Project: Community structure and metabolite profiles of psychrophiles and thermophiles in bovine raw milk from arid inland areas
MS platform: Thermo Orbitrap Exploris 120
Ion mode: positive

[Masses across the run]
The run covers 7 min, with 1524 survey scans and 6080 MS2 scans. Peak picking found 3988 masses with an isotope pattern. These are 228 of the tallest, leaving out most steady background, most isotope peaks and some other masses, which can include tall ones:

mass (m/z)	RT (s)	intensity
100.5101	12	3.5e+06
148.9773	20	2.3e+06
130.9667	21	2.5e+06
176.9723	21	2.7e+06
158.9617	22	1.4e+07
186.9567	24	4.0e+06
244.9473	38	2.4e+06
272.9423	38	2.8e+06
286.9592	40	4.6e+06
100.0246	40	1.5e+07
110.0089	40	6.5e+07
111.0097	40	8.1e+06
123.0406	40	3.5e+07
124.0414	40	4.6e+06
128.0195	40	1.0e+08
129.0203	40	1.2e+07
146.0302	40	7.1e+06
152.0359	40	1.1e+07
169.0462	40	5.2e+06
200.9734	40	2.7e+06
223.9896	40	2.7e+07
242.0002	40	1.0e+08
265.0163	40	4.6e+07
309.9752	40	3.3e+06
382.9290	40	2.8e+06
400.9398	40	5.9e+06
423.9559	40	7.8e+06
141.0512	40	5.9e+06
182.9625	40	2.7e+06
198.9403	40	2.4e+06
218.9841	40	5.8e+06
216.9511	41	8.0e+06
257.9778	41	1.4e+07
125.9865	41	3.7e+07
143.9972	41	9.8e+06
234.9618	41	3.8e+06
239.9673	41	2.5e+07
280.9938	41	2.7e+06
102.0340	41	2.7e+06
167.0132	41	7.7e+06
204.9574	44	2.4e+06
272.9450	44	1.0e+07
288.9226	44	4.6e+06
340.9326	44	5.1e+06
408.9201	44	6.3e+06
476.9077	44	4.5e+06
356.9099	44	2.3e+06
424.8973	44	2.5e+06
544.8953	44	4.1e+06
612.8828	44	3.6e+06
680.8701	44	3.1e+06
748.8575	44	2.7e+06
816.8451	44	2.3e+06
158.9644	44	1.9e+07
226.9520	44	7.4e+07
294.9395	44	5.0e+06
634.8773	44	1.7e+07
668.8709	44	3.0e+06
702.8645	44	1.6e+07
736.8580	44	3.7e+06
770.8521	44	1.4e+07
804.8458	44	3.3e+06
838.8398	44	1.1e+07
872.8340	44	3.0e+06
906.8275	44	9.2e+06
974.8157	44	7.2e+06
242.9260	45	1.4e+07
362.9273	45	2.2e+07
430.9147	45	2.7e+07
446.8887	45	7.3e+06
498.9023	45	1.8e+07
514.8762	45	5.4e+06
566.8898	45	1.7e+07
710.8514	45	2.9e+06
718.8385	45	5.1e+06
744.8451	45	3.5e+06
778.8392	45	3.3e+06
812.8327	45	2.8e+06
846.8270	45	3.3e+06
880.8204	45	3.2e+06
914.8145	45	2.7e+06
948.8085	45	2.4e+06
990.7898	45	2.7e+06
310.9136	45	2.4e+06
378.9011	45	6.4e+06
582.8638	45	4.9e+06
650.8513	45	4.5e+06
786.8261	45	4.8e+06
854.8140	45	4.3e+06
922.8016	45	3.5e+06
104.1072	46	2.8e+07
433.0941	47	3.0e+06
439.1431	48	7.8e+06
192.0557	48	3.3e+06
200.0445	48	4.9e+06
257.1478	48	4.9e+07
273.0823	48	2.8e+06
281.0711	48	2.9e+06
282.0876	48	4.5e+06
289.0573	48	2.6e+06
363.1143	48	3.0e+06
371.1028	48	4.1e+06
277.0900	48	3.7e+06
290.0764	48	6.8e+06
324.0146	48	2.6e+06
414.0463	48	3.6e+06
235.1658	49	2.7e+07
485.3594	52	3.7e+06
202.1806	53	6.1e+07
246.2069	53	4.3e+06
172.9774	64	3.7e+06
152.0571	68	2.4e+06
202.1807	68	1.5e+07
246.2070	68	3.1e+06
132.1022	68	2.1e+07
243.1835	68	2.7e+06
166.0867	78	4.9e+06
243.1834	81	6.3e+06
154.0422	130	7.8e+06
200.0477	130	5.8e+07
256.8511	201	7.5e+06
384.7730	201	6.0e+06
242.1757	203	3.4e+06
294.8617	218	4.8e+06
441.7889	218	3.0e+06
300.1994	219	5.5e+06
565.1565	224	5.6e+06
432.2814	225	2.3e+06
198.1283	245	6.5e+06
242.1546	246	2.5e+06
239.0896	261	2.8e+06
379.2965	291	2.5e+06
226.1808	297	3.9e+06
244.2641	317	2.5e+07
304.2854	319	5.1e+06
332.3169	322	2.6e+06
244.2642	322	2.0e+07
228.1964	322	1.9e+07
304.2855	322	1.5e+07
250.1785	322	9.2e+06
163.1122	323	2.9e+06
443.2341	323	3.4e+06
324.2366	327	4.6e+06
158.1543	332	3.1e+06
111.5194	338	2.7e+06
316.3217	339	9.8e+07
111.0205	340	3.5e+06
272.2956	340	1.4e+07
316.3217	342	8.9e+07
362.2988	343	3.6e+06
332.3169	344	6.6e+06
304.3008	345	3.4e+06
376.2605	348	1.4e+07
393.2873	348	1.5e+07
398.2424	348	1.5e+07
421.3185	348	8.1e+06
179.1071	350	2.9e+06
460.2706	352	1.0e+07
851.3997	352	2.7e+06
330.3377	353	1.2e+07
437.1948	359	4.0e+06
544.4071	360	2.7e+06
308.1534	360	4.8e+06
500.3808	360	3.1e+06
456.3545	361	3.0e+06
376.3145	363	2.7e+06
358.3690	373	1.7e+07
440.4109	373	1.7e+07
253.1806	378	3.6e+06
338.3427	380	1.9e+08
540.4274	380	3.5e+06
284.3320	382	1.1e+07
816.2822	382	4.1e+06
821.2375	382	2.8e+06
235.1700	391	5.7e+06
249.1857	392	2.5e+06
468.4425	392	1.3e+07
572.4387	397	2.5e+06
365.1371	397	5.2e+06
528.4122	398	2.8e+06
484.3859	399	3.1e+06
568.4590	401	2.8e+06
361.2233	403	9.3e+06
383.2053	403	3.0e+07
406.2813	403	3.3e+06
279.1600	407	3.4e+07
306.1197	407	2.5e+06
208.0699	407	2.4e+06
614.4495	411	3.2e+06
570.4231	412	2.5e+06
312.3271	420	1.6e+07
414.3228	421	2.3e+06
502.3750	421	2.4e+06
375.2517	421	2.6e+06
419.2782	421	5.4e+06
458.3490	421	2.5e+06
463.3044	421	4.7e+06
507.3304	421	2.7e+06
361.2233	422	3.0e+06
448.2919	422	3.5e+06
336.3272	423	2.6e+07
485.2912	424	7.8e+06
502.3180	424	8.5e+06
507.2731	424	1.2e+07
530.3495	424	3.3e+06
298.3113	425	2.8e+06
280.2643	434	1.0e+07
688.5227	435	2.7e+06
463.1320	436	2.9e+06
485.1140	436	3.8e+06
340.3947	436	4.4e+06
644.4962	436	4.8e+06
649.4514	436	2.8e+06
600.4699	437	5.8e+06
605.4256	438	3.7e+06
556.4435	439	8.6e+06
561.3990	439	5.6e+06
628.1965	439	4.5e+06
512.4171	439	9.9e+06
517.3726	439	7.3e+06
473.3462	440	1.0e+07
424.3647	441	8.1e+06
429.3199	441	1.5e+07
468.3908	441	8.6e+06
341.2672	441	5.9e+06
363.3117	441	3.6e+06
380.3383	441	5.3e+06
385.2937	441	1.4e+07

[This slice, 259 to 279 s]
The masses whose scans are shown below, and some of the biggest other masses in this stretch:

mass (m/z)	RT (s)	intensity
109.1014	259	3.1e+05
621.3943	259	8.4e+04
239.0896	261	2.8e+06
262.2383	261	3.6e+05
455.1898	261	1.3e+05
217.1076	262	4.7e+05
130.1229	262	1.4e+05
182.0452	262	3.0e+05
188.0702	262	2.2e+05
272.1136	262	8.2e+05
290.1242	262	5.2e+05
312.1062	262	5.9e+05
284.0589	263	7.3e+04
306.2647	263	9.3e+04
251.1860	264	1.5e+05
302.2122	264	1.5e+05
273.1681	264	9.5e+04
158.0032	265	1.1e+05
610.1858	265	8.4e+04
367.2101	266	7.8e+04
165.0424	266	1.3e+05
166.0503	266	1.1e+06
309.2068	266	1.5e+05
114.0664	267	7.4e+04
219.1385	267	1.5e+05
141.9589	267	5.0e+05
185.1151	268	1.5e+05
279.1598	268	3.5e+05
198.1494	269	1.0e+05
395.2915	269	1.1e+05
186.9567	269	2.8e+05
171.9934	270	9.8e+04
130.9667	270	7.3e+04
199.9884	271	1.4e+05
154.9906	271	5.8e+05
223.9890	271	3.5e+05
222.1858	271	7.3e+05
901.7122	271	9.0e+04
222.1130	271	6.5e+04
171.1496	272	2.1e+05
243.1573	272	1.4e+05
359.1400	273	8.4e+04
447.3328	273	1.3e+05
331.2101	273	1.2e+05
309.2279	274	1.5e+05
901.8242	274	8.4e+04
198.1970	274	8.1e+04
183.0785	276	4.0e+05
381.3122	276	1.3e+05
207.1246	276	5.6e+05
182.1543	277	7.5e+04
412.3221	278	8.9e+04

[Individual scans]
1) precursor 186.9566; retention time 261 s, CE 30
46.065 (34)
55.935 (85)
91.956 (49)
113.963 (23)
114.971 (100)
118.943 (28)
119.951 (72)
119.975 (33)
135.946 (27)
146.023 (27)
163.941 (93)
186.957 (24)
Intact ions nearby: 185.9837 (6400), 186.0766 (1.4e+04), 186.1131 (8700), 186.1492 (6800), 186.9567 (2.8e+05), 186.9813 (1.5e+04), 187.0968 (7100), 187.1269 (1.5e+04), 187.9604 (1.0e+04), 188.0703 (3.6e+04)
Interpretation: Likely inorganic or metal-containing ion. Confidence 0.80.

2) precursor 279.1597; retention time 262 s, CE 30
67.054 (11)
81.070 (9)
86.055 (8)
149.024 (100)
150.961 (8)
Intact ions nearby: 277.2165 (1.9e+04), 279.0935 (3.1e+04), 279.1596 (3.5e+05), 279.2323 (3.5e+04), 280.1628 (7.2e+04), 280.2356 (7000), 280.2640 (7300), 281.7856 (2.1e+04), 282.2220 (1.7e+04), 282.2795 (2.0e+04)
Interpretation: C16H23O4+; most likely C16H22O4 as [M+H]+. No structure assigned. Confidence 0.82. Class: Benzene and substituted derivatives.
Peak assignments:
149.024 = C8H5O3+ loss of C8H18O
81.070 = C6H9+ loss of C10H14O4
67.054 = C5H7+

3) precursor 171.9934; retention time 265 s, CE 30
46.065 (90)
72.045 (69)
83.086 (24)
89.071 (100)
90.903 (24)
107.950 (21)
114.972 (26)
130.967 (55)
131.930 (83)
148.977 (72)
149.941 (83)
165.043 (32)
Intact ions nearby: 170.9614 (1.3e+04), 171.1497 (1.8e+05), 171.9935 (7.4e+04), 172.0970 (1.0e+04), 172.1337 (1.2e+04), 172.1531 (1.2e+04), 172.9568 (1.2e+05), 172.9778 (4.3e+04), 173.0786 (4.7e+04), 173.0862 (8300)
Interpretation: Likely inorganic or metal-containing ion. A better scan would help confirm this. Confidence 0.78.

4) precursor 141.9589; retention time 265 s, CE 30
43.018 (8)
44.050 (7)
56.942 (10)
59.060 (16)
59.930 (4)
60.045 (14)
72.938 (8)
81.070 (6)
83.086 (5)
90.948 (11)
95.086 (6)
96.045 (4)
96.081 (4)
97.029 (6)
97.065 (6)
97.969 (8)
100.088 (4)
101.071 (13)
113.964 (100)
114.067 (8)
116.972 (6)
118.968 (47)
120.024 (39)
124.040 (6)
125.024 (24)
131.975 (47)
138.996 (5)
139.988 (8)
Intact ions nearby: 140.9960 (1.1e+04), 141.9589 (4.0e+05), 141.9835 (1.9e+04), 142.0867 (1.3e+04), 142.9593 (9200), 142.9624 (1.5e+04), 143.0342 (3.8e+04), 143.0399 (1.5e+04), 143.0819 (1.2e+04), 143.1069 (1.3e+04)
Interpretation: Likely inorganic or metal-containing ion. Confidence 0.80.

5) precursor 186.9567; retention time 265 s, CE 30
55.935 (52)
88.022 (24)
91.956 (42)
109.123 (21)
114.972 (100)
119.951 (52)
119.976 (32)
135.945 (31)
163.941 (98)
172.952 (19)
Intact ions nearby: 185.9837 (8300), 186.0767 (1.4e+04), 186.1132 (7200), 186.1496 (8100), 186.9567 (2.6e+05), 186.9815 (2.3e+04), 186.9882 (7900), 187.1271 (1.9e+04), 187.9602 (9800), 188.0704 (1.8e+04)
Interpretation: Likely inorganic or metal-containing ion. Confidence 0.80.

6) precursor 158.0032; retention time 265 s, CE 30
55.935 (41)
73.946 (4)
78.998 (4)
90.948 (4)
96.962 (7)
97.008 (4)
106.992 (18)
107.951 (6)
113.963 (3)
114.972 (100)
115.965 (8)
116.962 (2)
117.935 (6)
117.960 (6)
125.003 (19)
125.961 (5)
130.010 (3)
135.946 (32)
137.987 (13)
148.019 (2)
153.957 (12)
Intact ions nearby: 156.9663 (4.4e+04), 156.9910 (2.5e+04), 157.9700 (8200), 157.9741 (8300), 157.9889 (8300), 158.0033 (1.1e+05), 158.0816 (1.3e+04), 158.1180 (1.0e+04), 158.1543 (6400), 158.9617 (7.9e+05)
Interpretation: Likely inorganic or metal-containing ion. Confidence 0.80.

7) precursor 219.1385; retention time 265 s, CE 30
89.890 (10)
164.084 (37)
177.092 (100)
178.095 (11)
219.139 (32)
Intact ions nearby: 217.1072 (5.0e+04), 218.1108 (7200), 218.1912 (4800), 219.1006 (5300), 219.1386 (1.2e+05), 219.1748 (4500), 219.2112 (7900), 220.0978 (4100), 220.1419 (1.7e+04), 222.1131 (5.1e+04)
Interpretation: Ion formula C14H19O2+; adduct and structure open. Confidence 0.99.
Peak assignments:
219.139 = precursor
177.092 = C11H13O2+ loss of C3H6
164.084 = C10H12O2+•

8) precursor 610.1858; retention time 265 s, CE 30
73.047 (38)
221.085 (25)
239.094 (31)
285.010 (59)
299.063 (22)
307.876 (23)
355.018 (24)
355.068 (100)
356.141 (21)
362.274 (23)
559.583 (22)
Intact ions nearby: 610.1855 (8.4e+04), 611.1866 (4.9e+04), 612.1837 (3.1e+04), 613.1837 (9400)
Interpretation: Likely siloxane background ion. Confidence 0.95.

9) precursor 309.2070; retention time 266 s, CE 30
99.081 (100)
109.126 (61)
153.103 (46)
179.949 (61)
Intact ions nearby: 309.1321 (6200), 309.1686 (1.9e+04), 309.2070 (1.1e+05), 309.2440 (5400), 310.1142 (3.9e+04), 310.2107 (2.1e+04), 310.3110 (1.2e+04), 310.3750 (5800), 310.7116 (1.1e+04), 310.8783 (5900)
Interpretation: Best ion formula, uncertain: C18H29O4+. A better scan would help confirm this.

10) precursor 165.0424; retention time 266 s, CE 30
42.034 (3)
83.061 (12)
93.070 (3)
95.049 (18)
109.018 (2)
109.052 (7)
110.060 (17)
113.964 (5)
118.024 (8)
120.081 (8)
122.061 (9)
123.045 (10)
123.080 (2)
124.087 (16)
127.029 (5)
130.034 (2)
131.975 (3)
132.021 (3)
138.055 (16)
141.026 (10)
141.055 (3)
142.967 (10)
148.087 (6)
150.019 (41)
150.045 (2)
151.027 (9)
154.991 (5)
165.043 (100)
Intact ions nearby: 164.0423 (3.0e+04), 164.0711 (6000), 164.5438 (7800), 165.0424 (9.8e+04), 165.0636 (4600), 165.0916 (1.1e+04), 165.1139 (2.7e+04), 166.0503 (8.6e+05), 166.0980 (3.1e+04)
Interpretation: By mass alone: 123.045 C7H7O2+, 95.049 C6H7O+, 83.061 C4H7N2+, 42.034 C2H4N+.

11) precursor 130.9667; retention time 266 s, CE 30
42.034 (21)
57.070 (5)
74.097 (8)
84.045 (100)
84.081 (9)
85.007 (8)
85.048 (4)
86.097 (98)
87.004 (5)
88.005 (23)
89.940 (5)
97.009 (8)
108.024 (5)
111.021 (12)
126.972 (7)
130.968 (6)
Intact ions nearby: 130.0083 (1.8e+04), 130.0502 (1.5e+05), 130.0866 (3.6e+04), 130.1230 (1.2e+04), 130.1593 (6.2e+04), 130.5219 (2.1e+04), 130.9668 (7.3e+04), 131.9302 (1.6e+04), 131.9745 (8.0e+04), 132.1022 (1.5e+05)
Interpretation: Not annotated.

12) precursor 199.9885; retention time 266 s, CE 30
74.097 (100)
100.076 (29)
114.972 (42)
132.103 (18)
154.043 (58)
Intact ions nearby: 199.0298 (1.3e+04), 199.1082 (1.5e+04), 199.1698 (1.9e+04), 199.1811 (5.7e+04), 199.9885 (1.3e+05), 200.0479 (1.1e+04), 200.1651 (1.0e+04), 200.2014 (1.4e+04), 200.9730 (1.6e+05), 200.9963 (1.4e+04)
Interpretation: Reads as iron adduct ion (FeC5H8N2O3+). A better scan would help confirm this. Confidence 0.93.

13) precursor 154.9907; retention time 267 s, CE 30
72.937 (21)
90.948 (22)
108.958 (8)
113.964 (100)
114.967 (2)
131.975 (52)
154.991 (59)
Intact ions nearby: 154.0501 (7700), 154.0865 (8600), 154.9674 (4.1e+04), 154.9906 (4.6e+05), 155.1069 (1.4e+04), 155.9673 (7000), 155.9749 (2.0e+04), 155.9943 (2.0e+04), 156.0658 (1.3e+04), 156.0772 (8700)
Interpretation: Likely inorganic or metal-containing ion. Confidence 0.80.

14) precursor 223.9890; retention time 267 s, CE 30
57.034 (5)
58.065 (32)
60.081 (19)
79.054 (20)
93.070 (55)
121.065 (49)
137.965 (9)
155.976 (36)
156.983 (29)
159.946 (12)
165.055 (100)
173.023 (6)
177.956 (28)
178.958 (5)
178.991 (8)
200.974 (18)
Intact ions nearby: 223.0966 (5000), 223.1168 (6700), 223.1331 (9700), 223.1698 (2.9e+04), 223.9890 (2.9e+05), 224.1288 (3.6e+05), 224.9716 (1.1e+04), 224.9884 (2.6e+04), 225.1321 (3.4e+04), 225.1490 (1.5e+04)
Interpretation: Unassigned. The spectrum may be mixed.

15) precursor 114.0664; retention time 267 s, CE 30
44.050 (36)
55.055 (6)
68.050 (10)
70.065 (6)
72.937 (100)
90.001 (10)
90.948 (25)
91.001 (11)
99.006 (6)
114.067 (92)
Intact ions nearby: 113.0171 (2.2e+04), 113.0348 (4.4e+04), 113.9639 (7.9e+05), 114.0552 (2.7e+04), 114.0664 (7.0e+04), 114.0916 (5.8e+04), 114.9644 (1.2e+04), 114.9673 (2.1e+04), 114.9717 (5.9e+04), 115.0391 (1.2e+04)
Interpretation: Best ion formula, uncertain: C4H8N3O+. The call may need more than this one scan. The spectrum may be mixed.

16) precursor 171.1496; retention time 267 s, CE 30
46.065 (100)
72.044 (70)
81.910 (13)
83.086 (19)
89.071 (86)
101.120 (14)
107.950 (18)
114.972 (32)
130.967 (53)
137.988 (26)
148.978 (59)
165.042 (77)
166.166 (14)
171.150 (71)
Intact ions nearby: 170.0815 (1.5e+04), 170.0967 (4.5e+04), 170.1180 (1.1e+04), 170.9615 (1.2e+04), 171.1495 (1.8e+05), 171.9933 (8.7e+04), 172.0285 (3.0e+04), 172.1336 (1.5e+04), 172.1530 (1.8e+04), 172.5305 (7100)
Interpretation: C9H19N2O+; most likely C9H18N2O as [M+H]+. No structure assigned.

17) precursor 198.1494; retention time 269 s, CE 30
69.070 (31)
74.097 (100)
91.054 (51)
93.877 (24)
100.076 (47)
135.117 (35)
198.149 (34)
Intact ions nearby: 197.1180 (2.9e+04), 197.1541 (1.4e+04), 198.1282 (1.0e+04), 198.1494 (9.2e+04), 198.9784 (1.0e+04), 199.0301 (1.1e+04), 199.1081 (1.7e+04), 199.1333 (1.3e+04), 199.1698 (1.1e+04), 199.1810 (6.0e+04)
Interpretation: Ion formula C11H20NO2+; adduct and structure open. Confidence 0.99.
Peak assignments:
198.149 = precursor
135.117 = C10H15+ loss of CH5NO2
100.076 = C5H10NO+ loss of C6H10O
91.054 = C7H7+
74.097 = C4H12N+ loss of C7H8O2
69.070 = C5H9+ loss of C6H11NO2

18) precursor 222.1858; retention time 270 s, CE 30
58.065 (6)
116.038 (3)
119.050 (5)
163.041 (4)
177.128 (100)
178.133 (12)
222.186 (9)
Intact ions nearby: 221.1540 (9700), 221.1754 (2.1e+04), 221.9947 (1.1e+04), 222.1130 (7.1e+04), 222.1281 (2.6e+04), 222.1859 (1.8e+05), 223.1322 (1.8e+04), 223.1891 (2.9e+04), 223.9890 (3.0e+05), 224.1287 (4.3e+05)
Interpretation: Ion formula C14H24NO+; adduct and structure open. Confidence 1.00.
Peak assignments:
222.186 = precursor
177.128 = C12H17O+ loss of C2H7N
119.050 = C8H7O+
58.065 = C3H8N+ loss of C11H16O

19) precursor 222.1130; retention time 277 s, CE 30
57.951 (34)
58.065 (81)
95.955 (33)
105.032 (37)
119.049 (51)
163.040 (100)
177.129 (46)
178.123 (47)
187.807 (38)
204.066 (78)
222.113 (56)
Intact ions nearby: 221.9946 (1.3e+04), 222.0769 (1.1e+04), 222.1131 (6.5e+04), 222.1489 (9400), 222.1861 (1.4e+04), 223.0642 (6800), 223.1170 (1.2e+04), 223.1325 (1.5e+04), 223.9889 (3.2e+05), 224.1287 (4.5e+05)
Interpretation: Best ion formula, uncertain: C12H16NO3+. Confidence 0.80.
Peak assignments:
222.113 = precursor
178.123 = C11H16NO+ loss of CO2
163.040 = C9H7O3+ loss of C3H9N
119.049 = C8H7O+ loss of C4H9NO2
58.065 = C3H8N+ loss of C9H8O3

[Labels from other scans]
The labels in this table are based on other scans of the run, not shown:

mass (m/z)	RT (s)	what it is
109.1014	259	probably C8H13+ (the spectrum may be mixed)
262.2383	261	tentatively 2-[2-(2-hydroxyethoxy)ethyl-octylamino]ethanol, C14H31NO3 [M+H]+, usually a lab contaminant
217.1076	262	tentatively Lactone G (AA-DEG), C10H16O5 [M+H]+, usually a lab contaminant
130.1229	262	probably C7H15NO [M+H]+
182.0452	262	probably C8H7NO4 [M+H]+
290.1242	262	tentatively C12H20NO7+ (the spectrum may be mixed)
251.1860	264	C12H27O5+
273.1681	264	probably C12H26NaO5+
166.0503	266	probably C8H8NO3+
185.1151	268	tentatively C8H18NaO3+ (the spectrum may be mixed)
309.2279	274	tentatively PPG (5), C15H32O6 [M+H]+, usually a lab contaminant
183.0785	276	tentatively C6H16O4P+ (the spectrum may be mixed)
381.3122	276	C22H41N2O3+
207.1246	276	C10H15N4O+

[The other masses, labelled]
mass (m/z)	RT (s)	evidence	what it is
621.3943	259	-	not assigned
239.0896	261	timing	probably [M+Na]+ of the molecule that gives 217.1076 (tentatively Lactone G (AA-DEG)), usually a lab contaminant
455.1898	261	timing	probably [2M+Na]+ of the molecule that gives 217.1076 (tentatively Lactone G (AA-DEG)), usually a lab contaminant
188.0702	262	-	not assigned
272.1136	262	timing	probably [M+H-H2O]+ of the molecule that gives 290.1242 (tentatively C12H19NO7)
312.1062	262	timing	probably [M+Na]+ of the molecule that gives 290.1242 (tentatively C12H19NO7)
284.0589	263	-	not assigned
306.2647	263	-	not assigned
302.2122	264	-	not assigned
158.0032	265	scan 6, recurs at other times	probably an inorganic or metal-containing ion (perhaps background, or a peak's tail)
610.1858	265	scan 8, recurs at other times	probably a siloxane background ion (perhaps background, or a peak's tail)
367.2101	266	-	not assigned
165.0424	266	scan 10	not assigned
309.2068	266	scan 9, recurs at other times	tentatively C18H29O4+ (perhaps background, or a peak's tail)
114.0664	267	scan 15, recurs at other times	tentatively C4H8N3O+ (the spectrum may be mixed) (perhaps background, or a peak's tail)
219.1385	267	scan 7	C14H19O2+
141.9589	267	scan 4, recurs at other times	probably an inorganic or metal-containing ion (perhaps background, or a peak's tail)
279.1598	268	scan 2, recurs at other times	probably C16H22O4 [M+H]+ (perhaps background, or a peak's tail)
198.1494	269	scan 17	C11H20NO2+
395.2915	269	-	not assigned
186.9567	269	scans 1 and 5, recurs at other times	probably an inorganic or metal-containing ion (perhaps background, or a peak's tail)
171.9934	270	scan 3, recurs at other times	probably an inorganic or metal-containing ion (perhaps background, or a peak's tail)
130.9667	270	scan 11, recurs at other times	not assigned (perhaps background, or a peak's tail)
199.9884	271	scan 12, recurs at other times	probably an iron adduct ion (perhaps background, or a peak's tail)
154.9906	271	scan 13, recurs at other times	probably an inorganic or metal-containing ion (perhaps background, or a peak's tail)
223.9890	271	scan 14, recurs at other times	not assigned (perhaps background, or a peak's tail)
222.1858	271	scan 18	C14H24NO+
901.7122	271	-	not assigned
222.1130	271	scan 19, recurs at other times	tentatively C12H16NO3+ (perhaps background, or a peak's tail)
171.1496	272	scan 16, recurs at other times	probably C9H18N2O [M+H]+ (perhaps background, or a peak's tail)
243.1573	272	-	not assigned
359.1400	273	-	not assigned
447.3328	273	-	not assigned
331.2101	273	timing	probably [M+Na]+ of the molecule that gives 309.2279 (tentatively PPG (5)), usually a lab contaminant
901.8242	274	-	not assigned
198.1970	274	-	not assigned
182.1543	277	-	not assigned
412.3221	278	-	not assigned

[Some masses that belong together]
- At 262 s, 3 masses probably come from one molecule, tentatively Lactone G (AA-DEG) (C10H16O5), usually a lab contaminant: 217.1076 [M+H]+, 239.0896 [M+Na]+ and 455.1898 [2M+Na]+.
- At 262 s, 3 masses probably come from one molecule, C12H19NO7: 290.1242 [M+H]+, 312.1062 [M+Na]+ and 272.1136 [M+H-H2O]+.
- At 274 s, 2 masses probably come from one molecule, tentatively PPG (5) (C15H32O6), usually a lab contaminant: 309.2279 [M+H]+ and 331.2101 [M+Na]+.